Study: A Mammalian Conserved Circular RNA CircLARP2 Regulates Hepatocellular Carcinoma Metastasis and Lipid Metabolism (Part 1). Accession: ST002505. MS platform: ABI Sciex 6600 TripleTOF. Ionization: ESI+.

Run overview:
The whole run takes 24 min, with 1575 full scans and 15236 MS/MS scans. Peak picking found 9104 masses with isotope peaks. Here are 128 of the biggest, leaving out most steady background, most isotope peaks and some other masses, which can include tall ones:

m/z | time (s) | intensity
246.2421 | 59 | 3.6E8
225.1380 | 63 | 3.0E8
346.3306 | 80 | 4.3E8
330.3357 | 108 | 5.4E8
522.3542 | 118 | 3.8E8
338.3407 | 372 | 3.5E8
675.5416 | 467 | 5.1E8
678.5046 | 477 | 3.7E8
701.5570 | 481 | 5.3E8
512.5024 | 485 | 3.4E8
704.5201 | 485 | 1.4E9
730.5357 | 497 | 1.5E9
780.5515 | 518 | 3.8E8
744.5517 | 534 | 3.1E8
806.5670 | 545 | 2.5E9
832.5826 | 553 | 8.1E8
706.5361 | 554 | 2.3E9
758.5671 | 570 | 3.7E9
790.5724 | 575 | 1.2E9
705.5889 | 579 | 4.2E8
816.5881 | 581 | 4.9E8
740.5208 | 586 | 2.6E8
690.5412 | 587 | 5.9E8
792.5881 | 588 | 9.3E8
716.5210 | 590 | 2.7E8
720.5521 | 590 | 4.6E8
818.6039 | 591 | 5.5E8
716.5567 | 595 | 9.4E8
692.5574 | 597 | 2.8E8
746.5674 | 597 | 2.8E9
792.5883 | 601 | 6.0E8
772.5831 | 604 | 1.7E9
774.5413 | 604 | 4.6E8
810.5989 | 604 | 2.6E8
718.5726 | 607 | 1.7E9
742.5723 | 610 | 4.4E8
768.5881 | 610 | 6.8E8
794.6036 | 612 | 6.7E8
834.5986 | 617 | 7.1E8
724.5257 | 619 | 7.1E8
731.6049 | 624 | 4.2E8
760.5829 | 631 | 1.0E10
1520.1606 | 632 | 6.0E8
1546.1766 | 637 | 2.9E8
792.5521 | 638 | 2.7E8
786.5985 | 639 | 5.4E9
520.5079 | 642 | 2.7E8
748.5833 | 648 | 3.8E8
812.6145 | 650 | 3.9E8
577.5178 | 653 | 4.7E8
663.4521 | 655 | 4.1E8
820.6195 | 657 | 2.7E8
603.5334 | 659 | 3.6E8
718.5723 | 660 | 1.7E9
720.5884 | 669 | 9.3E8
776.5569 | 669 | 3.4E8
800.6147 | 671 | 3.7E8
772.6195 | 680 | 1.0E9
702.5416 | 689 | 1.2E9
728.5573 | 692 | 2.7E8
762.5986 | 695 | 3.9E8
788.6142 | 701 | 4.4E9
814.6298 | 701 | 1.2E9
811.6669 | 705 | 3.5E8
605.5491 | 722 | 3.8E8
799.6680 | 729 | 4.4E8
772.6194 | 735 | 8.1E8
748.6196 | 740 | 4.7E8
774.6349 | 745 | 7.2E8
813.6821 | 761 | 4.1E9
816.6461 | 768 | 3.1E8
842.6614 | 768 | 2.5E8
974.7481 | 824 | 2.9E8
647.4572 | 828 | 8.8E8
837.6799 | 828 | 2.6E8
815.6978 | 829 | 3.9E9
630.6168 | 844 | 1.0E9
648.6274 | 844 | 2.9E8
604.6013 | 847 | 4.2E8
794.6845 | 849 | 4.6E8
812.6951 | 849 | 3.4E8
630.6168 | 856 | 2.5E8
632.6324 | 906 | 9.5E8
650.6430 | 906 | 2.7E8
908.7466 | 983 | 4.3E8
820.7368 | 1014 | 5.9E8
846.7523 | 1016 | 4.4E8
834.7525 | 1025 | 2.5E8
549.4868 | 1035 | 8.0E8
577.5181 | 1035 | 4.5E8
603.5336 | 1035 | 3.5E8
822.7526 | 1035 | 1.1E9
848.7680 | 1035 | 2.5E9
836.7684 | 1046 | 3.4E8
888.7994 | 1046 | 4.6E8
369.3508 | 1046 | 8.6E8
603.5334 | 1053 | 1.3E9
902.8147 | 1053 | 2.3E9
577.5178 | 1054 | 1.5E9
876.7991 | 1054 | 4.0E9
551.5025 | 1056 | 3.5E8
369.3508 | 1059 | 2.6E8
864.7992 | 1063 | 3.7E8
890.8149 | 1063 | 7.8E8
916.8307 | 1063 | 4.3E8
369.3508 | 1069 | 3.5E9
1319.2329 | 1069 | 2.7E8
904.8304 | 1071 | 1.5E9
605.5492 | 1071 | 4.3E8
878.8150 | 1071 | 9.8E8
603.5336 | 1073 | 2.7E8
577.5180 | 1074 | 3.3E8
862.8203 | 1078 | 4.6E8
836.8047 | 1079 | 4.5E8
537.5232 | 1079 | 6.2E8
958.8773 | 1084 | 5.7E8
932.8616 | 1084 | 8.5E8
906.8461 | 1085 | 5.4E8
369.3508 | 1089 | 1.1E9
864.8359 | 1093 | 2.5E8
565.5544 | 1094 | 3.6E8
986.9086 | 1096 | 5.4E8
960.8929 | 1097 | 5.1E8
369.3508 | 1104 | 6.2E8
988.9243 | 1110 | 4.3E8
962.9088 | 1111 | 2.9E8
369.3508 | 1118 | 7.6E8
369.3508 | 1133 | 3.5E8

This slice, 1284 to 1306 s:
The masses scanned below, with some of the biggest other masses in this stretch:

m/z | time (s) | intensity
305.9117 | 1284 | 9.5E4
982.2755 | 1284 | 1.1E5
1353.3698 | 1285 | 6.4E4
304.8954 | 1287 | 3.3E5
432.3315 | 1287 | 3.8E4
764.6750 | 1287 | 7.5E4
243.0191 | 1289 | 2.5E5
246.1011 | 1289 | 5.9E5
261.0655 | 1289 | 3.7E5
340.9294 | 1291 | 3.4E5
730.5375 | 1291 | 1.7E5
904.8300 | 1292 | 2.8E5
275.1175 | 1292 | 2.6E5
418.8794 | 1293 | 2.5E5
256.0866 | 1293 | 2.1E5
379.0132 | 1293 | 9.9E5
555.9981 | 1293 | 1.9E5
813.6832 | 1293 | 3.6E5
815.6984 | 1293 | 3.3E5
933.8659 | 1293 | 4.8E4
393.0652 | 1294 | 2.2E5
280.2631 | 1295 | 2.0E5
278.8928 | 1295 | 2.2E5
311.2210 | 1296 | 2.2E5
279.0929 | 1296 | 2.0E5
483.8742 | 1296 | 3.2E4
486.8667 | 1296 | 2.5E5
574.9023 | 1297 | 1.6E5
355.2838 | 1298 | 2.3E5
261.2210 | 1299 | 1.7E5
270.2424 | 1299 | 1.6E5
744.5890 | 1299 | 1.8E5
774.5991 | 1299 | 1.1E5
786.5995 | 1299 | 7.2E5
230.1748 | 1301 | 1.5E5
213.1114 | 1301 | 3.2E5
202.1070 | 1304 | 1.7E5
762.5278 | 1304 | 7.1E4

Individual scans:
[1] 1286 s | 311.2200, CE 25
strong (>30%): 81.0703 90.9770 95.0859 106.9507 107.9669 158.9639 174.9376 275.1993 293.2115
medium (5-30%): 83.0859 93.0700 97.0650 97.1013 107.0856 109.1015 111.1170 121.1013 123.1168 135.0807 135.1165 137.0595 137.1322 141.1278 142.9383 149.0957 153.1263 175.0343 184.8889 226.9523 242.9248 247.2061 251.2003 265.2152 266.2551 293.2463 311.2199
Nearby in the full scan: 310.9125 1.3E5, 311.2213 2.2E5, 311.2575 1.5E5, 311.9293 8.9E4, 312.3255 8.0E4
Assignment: Tentative composition C18H31O4+. The spectrum may be mixed.
Annotated peaks: 81.0703 C6H9+; 83.0859 C6H11+; 93.0700 C7H9+; 95.0859 C7H11+; 97.0650 C6H9O+; 97.1013 C7H13+; 107.0856 C8H11+; 109.1015 C8H13+; 111.1170 C8H15+; 121.1013 C9H13+ (C9H18O4 lost); 123.1168 C9H15+ (C9H16O4 lost); 135.0807 C9H11O+ (C9H20O3 lost); 135.1165 C10H15+ (C8H16O4 lost); 137.0595 C8H9O2+ (C10H22O2 lost); 137.1322 C10H17+ (C8H14O4 lost); 141.1278 C9H17O+ (C9H14O3 lost); 149.0957 C10H13O+ (C8H18O3 lost); 247.2061 C17H27O+ (CH2O2 + H2O lost); 251.2003 C16H27O2+ (C2H4O2 lost); 293.2115 C18H29O3+ (H2O lost); 311.2199 C18H31O4+ precursor

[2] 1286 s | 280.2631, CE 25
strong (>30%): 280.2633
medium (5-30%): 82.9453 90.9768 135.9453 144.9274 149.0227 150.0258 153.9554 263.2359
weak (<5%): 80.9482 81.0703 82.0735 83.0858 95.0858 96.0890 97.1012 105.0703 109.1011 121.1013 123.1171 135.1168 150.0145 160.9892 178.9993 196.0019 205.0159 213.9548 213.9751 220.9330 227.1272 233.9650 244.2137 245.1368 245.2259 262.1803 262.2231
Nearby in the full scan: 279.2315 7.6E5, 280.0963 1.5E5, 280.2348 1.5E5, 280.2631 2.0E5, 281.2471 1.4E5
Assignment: Tentative composition C18H34NO+. This spectrum alone may not be enough to confirm it. The spectrum may be mixed.

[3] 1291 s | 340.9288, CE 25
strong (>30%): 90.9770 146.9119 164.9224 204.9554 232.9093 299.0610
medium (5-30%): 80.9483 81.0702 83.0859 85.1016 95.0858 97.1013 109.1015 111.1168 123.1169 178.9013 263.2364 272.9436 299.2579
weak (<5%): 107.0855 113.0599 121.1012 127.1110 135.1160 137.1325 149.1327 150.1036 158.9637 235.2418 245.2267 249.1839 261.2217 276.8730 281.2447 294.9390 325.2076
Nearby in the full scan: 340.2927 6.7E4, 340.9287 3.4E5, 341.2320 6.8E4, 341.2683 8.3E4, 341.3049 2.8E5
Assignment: By mass alone: 123.1169 C9H15+, 111.1168 C8H15+, 109.1015 C8H13+, 97.1013 C7H13+, 95.0858 C7H11+, 85.1016 C6H13+, 83.0859 C6H11+, 81.0702 C6H9+. Formula: undetermined. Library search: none. The spectrum may be mixed.

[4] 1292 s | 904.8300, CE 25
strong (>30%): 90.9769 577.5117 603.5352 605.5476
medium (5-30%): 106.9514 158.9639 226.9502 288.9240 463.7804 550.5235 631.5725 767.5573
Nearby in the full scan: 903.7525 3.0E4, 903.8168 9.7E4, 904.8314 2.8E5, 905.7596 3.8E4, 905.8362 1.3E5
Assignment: Level 3: TG 54:2 | C57H106O6 | [M+NH4]+.
Annotated peaks: 603.5352 C39H71O4+

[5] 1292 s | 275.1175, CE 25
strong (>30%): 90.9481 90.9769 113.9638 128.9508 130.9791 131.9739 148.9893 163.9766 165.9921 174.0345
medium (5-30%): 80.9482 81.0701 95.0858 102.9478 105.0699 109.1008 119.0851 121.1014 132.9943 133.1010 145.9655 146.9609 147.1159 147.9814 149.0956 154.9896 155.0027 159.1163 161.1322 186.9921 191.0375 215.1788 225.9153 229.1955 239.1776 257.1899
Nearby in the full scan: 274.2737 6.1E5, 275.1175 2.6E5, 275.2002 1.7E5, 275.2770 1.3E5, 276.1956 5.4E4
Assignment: Probably not a sample metabolite as such: iron adduct ion, FeC11H25NO3+. The spectrum may be mixed.

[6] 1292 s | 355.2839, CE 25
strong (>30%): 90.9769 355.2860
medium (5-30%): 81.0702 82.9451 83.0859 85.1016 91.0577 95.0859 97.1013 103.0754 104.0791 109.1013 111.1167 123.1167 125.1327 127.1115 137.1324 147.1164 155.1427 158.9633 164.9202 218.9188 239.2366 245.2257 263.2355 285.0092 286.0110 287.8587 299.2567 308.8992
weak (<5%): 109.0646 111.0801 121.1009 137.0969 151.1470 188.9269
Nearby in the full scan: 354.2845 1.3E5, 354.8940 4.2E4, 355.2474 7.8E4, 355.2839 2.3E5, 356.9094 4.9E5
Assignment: Tentative composition C21H39O4+. This scan alone may not settle the call.
Annotated peaks: 81.0702 C6H9+; 83.0859 C6H11+; 85.1016 C6H13+; 95.0859 C7H11+; 97.1013 C7H13+; 103.0754 C5H11O2+; 109.0646 C7H9O+; 109.1013 C8H13+; 111.0801 C7H11O+; 111.1167 C8H15+; 121.1009 C9H13+; 123.1167 C9H15+; 125.1327 C9H17+; 127.1115 C8H15O+; 137.0969 C9H13O+; 137.1324 C10H17+; 147.1164 C11H15+; 155.1427 C10H19O+; 239.2366 C16H31O+ (C5H8O3 lost); 245.2257 C18H29+; 355.2860 C21H39O4+ precursor

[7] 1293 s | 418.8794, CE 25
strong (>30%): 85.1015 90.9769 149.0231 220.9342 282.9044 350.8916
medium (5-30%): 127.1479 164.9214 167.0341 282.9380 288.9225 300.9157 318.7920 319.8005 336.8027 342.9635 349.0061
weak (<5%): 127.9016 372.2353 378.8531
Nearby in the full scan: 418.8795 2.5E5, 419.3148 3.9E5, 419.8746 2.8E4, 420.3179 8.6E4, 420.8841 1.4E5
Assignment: Reads as inorganic or metal-containing ion. The spectrum may be mixed.

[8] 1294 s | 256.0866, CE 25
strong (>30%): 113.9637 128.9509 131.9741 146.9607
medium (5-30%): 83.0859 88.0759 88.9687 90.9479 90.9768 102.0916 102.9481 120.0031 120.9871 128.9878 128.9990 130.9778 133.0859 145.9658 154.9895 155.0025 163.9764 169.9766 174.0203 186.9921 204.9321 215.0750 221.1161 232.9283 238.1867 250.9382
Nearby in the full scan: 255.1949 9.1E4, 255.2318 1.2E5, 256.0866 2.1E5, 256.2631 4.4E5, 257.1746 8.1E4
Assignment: Probably not a sample metabolite as such: iron adduct ion, FeC10H20N2O2+. The spectrum may be mixed.

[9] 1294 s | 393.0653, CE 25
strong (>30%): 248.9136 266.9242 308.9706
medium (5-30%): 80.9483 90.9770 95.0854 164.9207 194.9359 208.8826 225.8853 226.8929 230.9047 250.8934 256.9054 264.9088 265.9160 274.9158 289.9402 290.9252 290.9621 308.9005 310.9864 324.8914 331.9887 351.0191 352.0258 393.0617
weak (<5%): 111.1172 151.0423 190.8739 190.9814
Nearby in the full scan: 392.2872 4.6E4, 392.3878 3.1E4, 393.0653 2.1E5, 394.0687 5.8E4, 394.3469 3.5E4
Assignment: Reads as inorganic or metal-containing ion.

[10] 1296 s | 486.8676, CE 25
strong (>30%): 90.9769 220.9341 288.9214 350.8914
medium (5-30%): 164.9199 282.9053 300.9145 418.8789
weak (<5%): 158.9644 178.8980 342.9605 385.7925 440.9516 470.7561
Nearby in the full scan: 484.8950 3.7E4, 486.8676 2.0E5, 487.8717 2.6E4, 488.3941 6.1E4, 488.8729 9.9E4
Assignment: Reads as inorganic or metal-containing ion.

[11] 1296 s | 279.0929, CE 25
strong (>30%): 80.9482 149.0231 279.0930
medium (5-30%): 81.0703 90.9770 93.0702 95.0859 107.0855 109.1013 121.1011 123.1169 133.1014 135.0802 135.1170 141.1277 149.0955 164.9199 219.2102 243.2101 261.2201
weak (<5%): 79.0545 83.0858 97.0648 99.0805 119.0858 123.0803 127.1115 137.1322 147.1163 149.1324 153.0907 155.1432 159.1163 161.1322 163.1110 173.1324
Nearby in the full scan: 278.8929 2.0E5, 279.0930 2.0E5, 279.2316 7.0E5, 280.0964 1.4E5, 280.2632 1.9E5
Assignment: Formula: undetermined. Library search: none. The spectrum may be mixed.

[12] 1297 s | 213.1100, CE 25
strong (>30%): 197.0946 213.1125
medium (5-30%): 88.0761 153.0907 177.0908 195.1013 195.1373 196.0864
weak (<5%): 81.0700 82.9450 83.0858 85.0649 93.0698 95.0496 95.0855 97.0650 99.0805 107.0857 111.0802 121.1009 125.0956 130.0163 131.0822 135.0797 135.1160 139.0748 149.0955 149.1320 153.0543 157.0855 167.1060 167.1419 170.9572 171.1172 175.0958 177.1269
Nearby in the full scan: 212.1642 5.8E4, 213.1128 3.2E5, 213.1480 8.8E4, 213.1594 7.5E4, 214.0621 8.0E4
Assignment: By mass alone: 121.1009 C9H13+, 111.0802 C7H11O+, 99.0805 C6H11O+, 88.0761 C4H10NO+, 85.0649 C5H9O+, 83.0858 C6H11+. Formula: undetermined. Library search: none.

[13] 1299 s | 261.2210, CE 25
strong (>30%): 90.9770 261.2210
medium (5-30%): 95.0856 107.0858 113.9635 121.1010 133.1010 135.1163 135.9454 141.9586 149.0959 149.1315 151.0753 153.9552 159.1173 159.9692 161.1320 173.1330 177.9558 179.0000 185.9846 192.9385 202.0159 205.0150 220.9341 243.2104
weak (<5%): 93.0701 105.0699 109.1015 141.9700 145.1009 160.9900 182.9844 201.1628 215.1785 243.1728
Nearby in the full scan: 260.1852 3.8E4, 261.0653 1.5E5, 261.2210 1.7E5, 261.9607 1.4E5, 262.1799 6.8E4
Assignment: The ion is C18H29O+. Possibly formed in the source. The spectrum may be mixed.

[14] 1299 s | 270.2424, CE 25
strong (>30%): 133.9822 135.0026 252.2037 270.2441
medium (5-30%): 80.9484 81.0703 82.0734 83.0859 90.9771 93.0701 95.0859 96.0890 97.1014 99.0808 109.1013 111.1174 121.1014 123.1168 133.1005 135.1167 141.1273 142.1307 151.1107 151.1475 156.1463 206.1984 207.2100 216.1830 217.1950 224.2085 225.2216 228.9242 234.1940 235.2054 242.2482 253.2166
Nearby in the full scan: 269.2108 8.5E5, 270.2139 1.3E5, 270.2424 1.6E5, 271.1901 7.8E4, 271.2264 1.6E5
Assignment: Tentative composition C16H32NO2+. The spectrum may be mixed.

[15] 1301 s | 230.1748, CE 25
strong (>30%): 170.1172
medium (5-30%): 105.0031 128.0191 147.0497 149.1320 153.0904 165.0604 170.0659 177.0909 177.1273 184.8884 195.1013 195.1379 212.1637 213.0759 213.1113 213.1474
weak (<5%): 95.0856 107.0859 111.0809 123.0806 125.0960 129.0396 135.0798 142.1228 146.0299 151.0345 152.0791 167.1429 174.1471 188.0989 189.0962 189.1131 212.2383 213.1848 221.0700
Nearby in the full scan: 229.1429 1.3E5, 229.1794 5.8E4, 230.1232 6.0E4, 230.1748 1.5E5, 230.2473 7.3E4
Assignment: The ion is C12H24NO3+.
Annotated peaks: 95.0856 C7H11+ (C5H13NO3 lost); 107.0859 C8H11+; 123.0806 C8H11O+; 125.0960 C8H13O+ (C4H11NO2 lost); 149.1320 C11H17+; 153.0904 C9H13O2+; 167.1429 C11H19O+ (CH5NO2 lost); 170.1172 C9H16NO2+ (C3H8O lost); 177.1273 C12H17O+ (2 H2O + NH3 lost); 195.1379 C12H19O2+ (H2O + NH3 lost); 212.1637 C12H22NO2+ (H2O lost)

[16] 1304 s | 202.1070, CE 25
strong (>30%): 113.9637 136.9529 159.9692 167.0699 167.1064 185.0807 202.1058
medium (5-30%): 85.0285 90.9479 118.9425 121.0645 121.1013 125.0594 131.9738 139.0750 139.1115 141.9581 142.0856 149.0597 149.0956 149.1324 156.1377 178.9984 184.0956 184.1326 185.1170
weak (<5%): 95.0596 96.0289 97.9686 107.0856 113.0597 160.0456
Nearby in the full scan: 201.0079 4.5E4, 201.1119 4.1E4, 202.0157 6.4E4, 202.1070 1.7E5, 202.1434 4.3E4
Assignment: The ion is C9H16NO4+.

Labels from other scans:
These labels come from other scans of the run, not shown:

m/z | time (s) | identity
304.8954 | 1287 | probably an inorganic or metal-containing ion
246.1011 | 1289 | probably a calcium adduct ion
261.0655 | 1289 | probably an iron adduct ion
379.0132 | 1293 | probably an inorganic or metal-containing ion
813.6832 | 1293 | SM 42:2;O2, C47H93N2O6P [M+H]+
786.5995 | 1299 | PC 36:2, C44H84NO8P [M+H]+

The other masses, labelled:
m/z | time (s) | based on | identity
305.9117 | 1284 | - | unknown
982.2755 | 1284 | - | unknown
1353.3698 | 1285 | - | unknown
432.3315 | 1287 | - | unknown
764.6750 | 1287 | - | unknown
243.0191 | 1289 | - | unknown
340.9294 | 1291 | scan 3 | unknown
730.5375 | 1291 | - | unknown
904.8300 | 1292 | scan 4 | TG 54:2, C57H106O6 [M+NH4]+
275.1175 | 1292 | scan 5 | probably an iron adduct ion
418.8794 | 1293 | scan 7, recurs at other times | probably an inorganic or metal-containing ion (perhaps background, or a peak's tail)
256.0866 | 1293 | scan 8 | probably an iron adduct ion
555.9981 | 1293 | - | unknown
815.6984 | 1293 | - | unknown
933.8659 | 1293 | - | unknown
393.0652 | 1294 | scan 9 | probably an inorganic or metal-containing ion
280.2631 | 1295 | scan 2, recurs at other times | tentatively C18H34NO+ (the spectrum may be mixed) (perhaps background, or a peak's tail)
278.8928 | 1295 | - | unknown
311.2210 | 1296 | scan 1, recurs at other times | tentatively C18H31O4+ (the spectrum may be mixed) (perhaps background, or a peak's tail)
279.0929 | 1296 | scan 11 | unknown
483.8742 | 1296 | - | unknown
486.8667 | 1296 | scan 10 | probably an inorganic or metal-containing ion
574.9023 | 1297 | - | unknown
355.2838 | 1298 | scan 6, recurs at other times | tentatively C21H39O4+ (perhaps background, or a peak's tail)
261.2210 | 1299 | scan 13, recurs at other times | probably C18H29O+ (the spectrum may be mixed) (perhaps background, or a peak's tail)
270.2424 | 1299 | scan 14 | tentatively C16H32NO2+ (the spectrum may be mixed)
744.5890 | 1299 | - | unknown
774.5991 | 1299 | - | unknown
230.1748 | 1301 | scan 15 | C12H24NO3+
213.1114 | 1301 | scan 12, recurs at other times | unknown (perhaps background, or a peak's tail)
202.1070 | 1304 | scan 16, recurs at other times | probably C9H16NO4+ (perhaps background, or a peak's tail)
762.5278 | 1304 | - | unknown